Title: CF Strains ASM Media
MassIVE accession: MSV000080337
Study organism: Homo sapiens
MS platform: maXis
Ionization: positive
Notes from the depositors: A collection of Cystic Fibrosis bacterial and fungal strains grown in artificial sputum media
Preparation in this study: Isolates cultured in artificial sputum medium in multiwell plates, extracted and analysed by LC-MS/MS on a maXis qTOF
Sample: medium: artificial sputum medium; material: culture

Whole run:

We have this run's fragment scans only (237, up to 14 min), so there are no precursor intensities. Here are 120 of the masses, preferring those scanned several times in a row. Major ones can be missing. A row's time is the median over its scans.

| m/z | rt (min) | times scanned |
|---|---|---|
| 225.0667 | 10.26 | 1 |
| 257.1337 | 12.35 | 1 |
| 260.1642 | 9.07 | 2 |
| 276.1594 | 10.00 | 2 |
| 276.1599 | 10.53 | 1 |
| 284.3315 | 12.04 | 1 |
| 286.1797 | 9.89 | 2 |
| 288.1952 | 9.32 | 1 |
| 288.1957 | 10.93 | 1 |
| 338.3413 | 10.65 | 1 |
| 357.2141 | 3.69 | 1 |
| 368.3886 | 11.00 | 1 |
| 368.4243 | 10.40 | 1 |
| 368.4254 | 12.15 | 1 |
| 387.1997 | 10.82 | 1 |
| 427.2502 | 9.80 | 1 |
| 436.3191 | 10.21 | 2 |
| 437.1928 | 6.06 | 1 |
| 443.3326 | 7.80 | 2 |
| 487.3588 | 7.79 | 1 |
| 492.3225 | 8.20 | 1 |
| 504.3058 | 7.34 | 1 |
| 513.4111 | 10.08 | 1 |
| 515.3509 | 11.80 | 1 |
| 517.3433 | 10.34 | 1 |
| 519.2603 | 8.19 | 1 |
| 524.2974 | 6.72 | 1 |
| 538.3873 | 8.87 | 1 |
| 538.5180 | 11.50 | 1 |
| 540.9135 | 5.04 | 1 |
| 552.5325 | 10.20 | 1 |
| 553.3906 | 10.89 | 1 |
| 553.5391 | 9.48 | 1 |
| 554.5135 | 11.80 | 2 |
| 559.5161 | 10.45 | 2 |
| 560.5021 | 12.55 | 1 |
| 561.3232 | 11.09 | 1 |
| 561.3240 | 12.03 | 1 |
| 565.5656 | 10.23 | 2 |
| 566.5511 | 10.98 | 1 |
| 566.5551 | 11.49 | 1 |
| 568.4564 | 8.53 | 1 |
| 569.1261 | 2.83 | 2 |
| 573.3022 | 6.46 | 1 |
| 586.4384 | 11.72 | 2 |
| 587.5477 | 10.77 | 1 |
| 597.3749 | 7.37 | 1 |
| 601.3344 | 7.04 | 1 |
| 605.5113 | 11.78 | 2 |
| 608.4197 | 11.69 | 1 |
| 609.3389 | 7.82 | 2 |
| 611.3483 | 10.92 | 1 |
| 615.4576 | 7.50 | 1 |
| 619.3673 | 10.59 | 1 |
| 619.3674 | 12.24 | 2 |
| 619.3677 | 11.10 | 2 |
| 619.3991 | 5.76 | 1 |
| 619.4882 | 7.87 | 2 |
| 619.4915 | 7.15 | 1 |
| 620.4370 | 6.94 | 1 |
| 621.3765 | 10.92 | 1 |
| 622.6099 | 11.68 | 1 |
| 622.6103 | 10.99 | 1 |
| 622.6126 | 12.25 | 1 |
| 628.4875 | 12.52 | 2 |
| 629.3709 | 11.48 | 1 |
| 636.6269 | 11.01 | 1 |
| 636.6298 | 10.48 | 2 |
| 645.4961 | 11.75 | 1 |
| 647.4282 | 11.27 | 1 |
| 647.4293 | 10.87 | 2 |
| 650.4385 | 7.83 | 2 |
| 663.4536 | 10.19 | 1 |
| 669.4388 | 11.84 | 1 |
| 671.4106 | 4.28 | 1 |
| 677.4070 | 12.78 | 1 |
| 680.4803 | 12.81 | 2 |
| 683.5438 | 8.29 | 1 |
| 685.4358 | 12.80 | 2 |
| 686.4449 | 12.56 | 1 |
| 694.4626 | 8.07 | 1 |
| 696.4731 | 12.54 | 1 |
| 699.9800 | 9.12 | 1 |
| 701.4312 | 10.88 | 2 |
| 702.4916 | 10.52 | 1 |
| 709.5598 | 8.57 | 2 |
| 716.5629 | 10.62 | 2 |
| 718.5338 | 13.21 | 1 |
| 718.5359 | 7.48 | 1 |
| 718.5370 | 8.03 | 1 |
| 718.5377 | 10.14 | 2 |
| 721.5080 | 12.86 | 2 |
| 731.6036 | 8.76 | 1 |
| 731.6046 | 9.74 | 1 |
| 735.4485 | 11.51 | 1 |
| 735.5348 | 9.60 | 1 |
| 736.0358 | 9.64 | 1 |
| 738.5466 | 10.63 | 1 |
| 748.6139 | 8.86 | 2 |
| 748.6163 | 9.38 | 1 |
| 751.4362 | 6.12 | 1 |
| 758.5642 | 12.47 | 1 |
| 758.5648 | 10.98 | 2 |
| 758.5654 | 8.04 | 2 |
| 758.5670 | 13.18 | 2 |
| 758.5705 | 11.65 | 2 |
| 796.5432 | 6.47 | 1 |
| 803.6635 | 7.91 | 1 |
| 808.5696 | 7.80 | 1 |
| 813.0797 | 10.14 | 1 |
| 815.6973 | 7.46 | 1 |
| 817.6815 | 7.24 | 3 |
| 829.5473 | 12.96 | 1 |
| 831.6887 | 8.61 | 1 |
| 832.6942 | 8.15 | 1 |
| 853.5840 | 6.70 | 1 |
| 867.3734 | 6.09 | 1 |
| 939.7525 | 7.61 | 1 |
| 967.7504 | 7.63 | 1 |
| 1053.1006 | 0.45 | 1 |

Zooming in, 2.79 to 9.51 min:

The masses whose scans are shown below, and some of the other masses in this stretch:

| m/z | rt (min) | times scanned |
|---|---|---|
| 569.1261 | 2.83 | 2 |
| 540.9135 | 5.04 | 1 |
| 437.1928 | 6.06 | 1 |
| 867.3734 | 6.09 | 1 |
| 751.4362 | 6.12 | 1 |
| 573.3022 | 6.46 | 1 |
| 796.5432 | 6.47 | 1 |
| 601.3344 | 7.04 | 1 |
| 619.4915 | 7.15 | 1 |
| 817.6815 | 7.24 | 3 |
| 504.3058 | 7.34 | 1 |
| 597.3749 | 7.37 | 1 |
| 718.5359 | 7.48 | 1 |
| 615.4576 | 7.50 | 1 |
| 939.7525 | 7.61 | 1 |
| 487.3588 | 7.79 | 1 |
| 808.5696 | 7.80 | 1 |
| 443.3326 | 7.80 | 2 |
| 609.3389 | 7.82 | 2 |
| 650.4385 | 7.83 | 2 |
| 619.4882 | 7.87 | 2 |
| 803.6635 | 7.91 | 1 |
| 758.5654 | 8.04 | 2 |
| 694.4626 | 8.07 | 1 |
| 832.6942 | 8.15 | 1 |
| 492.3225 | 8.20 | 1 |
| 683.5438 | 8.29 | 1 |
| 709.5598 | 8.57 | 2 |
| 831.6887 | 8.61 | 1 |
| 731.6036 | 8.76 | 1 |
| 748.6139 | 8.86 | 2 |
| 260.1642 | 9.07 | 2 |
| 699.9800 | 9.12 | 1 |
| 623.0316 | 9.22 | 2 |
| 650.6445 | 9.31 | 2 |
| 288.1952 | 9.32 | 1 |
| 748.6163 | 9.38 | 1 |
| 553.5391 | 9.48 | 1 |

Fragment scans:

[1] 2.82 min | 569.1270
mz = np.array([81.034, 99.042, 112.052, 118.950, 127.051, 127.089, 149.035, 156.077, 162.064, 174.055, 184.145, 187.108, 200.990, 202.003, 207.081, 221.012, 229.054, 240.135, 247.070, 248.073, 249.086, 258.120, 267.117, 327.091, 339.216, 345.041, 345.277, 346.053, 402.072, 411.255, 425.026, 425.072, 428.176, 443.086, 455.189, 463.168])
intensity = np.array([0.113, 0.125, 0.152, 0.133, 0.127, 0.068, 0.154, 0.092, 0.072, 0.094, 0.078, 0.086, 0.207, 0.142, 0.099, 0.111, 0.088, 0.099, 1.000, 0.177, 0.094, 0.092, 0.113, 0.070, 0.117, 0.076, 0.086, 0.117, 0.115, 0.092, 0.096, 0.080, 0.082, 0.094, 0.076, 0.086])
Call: Ion formula probably C20H27N4NaO12P+.
Peak assignments: 81.034 C5H5O+; 99.042 C3H8NaO2+; 174.055 C10H8NO2+; 184.145 C9H18N3O+
Candidates for C20H27N4O12P [M+Na]+, with the chance of each: Cc1cn(C2CC(O)C(COP(=O)(O)OC3CC(n4cc(C)c(=O)[nH]c4=O)OC3CO)O2)c(=O)[nH]c1=O (0.19); Cc1cn(C2CC(O)C(COP(=O)(O)OCC3OC(n4cc(C)c(=O)[nH]c4=O)CC3O)O2)c(=O)[nH]c1=O (0.15); other (0.66)

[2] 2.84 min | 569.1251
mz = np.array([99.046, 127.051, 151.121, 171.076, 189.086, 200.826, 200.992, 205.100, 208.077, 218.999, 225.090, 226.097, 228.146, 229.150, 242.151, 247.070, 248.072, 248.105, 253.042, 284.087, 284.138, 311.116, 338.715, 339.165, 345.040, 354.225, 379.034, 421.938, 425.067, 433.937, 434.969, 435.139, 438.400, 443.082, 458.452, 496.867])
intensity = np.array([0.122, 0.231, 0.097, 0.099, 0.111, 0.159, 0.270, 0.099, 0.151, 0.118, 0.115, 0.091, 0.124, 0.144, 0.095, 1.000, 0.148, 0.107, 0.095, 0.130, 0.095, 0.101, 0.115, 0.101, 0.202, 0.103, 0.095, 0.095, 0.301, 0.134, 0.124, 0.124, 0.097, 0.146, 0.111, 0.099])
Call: Ion formula probably C20H27N4NaO12P+.
Peak assignments: 151.121 C7H16N2Na+; 208.077 C14H10NO+
Candidates for C20H27N4O12P [M+Na]+, with the chance of each: Cc1cn(C2CC(O)C(COP(=O)(O)OC3CC(n4cc(C)c(=O)[nH]c4=O)OC3CO)O2)c(=O)[nH]c1=O (0.18); Cc1cn(C2CC(O)C(COP(=O)(O)OCC3OC(n4cc(C)c(=O)[nH]c4=O)CC3O)O2)c(=O)[nH]c1=O (0.09); other (0.73)

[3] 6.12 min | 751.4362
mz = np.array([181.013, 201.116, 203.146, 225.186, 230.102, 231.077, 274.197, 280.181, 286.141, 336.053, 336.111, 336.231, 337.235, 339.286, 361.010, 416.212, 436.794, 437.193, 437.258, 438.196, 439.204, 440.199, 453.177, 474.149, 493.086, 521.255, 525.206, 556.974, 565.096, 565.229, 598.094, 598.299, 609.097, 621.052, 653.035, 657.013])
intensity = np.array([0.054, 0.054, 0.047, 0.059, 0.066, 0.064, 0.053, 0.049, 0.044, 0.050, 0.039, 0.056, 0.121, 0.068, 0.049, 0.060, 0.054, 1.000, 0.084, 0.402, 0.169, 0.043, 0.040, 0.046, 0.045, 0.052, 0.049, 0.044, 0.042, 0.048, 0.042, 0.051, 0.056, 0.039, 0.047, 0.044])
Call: Not annotated.

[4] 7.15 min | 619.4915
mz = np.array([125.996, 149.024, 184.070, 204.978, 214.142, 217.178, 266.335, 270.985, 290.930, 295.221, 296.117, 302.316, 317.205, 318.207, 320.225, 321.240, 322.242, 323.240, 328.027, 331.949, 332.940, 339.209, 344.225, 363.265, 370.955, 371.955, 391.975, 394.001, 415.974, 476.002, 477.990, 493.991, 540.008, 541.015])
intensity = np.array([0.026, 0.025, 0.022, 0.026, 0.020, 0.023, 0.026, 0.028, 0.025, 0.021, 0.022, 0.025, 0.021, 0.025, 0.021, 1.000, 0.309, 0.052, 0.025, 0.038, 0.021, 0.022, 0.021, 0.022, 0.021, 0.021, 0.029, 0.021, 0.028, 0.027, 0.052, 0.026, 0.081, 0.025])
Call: Composition C36H68NaO6+; not identified further.

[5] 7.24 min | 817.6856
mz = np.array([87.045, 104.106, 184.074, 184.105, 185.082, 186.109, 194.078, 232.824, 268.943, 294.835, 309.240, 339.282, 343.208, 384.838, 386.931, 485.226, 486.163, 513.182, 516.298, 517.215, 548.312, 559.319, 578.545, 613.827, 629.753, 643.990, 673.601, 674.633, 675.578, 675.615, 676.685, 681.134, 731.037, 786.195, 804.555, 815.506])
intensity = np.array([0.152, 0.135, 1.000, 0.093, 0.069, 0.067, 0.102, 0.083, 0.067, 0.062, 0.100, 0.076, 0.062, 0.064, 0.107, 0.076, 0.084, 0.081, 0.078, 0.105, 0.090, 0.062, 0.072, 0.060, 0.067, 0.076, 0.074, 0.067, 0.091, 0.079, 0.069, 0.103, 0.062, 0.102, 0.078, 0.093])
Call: Ion formula probably C46H94N2O7P+. A better scan would help confirm this.
Peak assignments: 87.045 C4H7O2+; 104.106 C5H14NO+; 184.074 C5H15NO4P+; 185.082 C9H13O4+

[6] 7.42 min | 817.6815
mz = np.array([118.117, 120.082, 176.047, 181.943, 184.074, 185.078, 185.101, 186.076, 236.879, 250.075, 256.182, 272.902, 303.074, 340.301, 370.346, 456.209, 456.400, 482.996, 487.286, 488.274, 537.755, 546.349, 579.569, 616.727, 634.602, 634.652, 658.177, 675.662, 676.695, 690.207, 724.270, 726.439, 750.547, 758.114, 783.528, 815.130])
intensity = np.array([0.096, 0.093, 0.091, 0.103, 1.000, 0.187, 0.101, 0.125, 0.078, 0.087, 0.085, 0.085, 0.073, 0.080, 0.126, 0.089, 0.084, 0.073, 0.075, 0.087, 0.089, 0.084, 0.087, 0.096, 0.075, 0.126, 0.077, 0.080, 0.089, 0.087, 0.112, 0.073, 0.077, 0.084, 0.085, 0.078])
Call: Tentatively the lipid PC O-38:2 (C46H90NO7P, [M+NH4]+).
Peak assignments: 176.047 C6H11NO3P+; 184.074 C5H15NO4P+; 340.301 C24H38N+; 370.346 C26H44N+; 579.569 C38H75O3+; 634.652 C42H84NO2+ (loss of C4H10NO5P); 676.695 C45H90NO2+ (loss of CH4NO5P)

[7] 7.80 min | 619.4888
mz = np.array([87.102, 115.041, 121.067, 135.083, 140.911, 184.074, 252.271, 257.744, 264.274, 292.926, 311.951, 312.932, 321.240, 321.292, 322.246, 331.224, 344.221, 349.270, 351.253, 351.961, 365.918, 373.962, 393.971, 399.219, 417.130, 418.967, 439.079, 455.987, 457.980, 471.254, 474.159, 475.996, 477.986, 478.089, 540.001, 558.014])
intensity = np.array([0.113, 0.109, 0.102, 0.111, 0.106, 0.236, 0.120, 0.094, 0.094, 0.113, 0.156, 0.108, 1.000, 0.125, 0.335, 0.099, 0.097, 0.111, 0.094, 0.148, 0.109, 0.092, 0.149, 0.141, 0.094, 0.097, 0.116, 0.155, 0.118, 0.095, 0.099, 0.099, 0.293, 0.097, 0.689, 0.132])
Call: Ion formula probably C36H68NaO6+. A better scan would help confirm this. Much of the strong signal is not assigned to this ion.

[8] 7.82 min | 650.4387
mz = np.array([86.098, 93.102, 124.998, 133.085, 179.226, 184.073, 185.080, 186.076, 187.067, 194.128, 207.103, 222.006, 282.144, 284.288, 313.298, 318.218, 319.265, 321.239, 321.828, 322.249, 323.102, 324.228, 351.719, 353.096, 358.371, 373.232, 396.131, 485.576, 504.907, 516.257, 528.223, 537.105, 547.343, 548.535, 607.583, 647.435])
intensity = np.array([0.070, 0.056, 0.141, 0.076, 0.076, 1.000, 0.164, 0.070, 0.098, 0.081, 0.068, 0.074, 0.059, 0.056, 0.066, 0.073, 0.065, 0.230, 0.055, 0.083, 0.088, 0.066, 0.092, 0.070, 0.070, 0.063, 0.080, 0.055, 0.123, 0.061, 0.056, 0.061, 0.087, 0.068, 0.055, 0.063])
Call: Ion C33H65NO9P+, likely [M+H]+ of C33H64NO9P; structure open. Likely class: Glycerophospholipids.
Peak assignments: 184.073 C5H15NO4P+; 185.080 C9H13O4+; 207.103 C12H15O3+; 282.144 C11H25NO5P+; 318.218 C16H33NO3P+; 319.265 C21H35O2+; 322.249 C16H37NO3P+; 323.102 C16H20O5P+; 324.228 C15H35NO4P+; 358.371 C22H48NO2+; 373.232 C16H38O7P+

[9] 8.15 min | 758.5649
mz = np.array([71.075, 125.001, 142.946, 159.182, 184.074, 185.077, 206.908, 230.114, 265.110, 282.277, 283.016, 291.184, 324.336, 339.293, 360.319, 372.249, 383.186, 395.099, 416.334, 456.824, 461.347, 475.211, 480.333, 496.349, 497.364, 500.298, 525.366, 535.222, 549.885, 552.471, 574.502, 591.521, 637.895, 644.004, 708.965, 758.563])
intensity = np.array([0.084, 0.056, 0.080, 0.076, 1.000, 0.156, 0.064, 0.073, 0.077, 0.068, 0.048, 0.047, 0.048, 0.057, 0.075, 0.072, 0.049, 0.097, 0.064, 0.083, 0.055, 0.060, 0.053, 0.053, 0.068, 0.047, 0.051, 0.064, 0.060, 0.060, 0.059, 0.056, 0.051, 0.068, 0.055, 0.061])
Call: Likely the lipid PC 34:2 (C42H80NO8P, [M+H]+).
Peak assignments: 125.001 C2H6O4P+; 230.114 C7H21NO5P+; 282.277 C18H36NO+; 372.249 C16H39NO6P+; 552.471 C30H67NO5P+; 758.563 C42H81NO8P+ (precursor)

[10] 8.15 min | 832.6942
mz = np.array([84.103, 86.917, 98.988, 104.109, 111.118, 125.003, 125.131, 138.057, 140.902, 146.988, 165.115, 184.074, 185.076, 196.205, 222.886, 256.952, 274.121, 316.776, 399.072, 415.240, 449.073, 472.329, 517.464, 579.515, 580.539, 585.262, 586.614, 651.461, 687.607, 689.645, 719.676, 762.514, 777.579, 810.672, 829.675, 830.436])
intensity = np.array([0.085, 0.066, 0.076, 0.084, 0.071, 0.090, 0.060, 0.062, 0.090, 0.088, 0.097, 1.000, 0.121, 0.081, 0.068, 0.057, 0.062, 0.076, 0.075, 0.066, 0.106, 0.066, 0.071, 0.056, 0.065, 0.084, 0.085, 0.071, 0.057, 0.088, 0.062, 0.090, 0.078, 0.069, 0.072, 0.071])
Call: Ion formula probably C47H96N2O7P+. What was isolated is the M+1 isotope of that ion.

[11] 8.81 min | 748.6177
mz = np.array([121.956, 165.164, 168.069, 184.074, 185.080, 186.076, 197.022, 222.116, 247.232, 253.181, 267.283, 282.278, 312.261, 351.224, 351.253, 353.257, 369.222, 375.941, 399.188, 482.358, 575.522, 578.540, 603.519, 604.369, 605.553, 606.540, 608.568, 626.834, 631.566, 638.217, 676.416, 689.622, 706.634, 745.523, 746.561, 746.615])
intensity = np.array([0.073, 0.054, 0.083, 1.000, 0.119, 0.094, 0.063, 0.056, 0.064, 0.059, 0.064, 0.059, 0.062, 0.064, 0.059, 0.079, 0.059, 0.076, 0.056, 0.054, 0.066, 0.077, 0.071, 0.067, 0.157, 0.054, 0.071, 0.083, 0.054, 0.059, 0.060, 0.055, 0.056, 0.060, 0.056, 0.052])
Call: [M+H]+ of PC O-34:0, C42H86NO7P (rule-based lipid annotation).
Peak assignments: 165.164 C12H21+; 253.181 C15H25O3+; 282.278 C18H36NO+; 351.253 C21H35O4+; 482.358 C24H53NO6P+; 605.553 C39H73O4+; 631.566 C41H75O4+; 689.622 C41H86O5P+ (loss of CHNO2)

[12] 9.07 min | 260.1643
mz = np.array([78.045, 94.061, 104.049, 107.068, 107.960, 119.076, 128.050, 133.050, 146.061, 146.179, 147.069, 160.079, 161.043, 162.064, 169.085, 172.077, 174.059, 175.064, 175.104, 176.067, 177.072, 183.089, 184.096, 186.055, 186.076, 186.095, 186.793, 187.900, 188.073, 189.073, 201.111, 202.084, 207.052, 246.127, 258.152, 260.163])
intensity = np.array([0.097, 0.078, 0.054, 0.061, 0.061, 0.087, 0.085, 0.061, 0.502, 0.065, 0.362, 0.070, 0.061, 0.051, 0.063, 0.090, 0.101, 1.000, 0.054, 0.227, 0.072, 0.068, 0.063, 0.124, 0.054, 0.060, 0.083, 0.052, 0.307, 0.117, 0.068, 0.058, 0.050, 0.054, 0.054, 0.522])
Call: Ion C16H22NO2+, likely [M+H]+ of C16H21NO2; structure open. A better scan would help confirm this.
Peak assignments: 104.049 C7H6N+ (loss of C9H16O2); 128.050 C9H6N+ (loss of C7H16O2); 146.061 C9H8NO+ (loss of C7H14O); 172.077 C11H10NO+ (loss of C5H12O); 260.163 C16H22NO2+ (precursor)
Candidates for C16H21NO2 [M+H]+, with the chance of each: 2-heptyl-3-hydroxy-4(1H)-Quinolone, CCCCCCCc1nc2ccccc2c(O)c1O (0.32); other (0.68)

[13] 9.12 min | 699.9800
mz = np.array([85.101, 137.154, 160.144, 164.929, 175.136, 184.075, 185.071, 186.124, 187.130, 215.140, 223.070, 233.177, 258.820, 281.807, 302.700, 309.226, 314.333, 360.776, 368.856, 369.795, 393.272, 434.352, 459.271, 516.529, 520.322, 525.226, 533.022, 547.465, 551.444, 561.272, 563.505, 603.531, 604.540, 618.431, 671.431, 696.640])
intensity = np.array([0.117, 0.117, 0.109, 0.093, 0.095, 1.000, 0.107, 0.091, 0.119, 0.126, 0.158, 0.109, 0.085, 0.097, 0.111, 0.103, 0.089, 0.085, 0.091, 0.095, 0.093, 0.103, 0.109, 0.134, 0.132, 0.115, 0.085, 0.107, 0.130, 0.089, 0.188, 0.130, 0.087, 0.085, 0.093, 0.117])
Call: By mass alone: 160.144 C7H18N3O+, 85.101 C6H13+.

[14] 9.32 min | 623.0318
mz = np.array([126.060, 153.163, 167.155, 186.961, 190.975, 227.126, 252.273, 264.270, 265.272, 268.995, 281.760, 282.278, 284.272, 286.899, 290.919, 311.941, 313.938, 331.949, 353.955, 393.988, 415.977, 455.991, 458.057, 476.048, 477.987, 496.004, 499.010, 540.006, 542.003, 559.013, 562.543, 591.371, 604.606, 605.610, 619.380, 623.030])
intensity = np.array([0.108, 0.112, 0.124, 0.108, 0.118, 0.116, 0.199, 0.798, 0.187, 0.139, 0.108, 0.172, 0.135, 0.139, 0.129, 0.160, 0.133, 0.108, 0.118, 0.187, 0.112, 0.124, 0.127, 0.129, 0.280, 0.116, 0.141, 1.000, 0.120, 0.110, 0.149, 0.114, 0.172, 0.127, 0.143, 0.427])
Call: Neutral losses: CH2O2 + H2O to 559.013. By mass alone: 167.155 C10H19N2+, 153.163 C11H21+.

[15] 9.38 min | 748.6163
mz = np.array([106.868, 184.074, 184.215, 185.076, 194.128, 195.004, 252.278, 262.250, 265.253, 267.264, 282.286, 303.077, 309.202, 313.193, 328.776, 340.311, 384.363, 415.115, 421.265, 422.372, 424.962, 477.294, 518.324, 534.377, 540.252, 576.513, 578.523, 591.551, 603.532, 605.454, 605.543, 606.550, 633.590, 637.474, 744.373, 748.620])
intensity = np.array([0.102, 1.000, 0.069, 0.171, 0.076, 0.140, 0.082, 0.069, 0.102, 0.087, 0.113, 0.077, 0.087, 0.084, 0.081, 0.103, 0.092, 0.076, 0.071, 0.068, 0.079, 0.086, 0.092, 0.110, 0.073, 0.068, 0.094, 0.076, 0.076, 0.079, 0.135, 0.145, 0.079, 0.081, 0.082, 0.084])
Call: Tentatively the lipid PC O-34:0 (C42H86NO7P, [M+H]+). A better scan would help confirm this.
Peak assignments: 184.074 C5H15NO4P+; 195.004 C5H8O6P+; 265.253 C18H33O+; 384.363 C27H46N+; 576.513 C33H71NO4P+ (loss of C9H16O3); 578.523 C33H73NO4P+ (loss of C9H14O3); 591.551 C35H76O4P+ (loss of C7H11NO3); 603.532 C39H71O4+; 605.454 C33H66O7P+ (loss of C9H21N); 633.590 C38H82O4P+ (loss of C4H5NO3); 748.620 C42H87NO7P+ (precursor)

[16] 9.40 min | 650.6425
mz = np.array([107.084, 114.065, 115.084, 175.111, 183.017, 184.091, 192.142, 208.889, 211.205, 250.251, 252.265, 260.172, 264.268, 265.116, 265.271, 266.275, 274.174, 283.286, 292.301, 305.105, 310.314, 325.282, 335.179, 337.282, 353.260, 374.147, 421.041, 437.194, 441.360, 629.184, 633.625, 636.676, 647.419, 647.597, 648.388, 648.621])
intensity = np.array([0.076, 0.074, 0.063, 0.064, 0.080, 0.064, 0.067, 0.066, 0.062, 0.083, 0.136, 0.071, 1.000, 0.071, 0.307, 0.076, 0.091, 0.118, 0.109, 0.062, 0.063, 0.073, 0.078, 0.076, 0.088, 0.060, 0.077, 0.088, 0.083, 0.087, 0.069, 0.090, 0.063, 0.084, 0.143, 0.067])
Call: Likely the lipid Cer 42:1;O2 (C42H83NO3, [M+H]+).
Peak assignments: 175.111 C12H15O+; 211.205 C14H27O+; 250.251 C17H32N+; 264.268 C18H34N+; 292.301 C20H38N+

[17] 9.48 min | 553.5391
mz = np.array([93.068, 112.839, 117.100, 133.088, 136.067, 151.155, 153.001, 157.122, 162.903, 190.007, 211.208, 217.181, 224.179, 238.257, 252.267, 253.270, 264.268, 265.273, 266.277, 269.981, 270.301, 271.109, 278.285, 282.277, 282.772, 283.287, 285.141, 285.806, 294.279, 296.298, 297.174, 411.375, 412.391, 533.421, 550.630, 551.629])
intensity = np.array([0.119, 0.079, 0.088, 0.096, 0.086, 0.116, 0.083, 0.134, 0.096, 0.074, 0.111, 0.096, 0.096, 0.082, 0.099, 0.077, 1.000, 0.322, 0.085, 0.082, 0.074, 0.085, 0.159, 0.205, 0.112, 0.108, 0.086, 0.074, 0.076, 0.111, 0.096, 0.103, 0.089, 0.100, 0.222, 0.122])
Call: Tentatively the lipid Cer 35:1;O2 (C35H69NO3, [M+H]+). What was isolated is the M+1 isotope of that ion.

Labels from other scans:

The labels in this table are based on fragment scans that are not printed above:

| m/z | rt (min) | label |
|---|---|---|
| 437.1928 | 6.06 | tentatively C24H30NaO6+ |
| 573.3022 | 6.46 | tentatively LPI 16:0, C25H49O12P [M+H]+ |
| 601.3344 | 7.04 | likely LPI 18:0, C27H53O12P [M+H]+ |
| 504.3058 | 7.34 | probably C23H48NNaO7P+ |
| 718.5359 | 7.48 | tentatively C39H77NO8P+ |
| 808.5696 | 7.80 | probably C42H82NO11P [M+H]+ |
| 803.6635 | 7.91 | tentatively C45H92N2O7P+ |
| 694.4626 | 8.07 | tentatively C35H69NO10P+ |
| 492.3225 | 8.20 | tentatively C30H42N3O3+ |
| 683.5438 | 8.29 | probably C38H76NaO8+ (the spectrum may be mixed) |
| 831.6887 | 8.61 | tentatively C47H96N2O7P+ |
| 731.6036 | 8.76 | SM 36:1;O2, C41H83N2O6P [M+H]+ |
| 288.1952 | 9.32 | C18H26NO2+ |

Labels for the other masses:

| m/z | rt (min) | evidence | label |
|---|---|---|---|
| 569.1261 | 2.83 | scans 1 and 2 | tentatively C20H27N4NaO12P+ |
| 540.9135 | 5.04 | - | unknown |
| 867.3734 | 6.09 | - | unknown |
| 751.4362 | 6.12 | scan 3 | unknown |
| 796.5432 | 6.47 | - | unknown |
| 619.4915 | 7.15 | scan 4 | C36H68NaO6+ |
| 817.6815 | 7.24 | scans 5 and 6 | tentatively PC O-38:2, C46H90NO7P [M+NH4]+ |
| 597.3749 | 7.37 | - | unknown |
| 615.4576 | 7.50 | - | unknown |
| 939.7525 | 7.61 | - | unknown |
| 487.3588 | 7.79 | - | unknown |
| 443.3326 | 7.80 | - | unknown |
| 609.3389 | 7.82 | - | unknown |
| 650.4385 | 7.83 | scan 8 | probably C33H64NO9P [M+H]+ |
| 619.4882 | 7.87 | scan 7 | tentatively C36H68NaO6+ (the spectrum may be mixed) |
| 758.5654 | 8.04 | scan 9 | likely PC 34:2, C42H80NO8P [M+H]+ |
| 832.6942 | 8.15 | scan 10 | perhaps an isotope peak of C47H96N2O7P+ |
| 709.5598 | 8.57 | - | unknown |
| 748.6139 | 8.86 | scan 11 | PC O-34:0, C42H86NO7P [M+H]+ |
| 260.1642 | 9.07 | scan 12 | probably C16H21NO2 [M+H]+ |
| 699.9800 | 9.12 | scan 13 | unknown |
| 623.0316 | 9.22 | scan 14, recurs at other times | unknown (perhaps background, or a peak's tail) |
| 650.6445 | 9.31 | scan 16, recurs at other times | likely Cer 42:1;O2, C42H83NO3 [M+H]+ (perhaps background, or a peak's tail) |
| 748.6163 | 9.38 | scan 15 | tentatively PC O-34:0, C42H86NO7P [M+H]+ |
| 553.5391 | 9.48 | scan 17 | perhaps an isotope peak of C35H70NO3+ |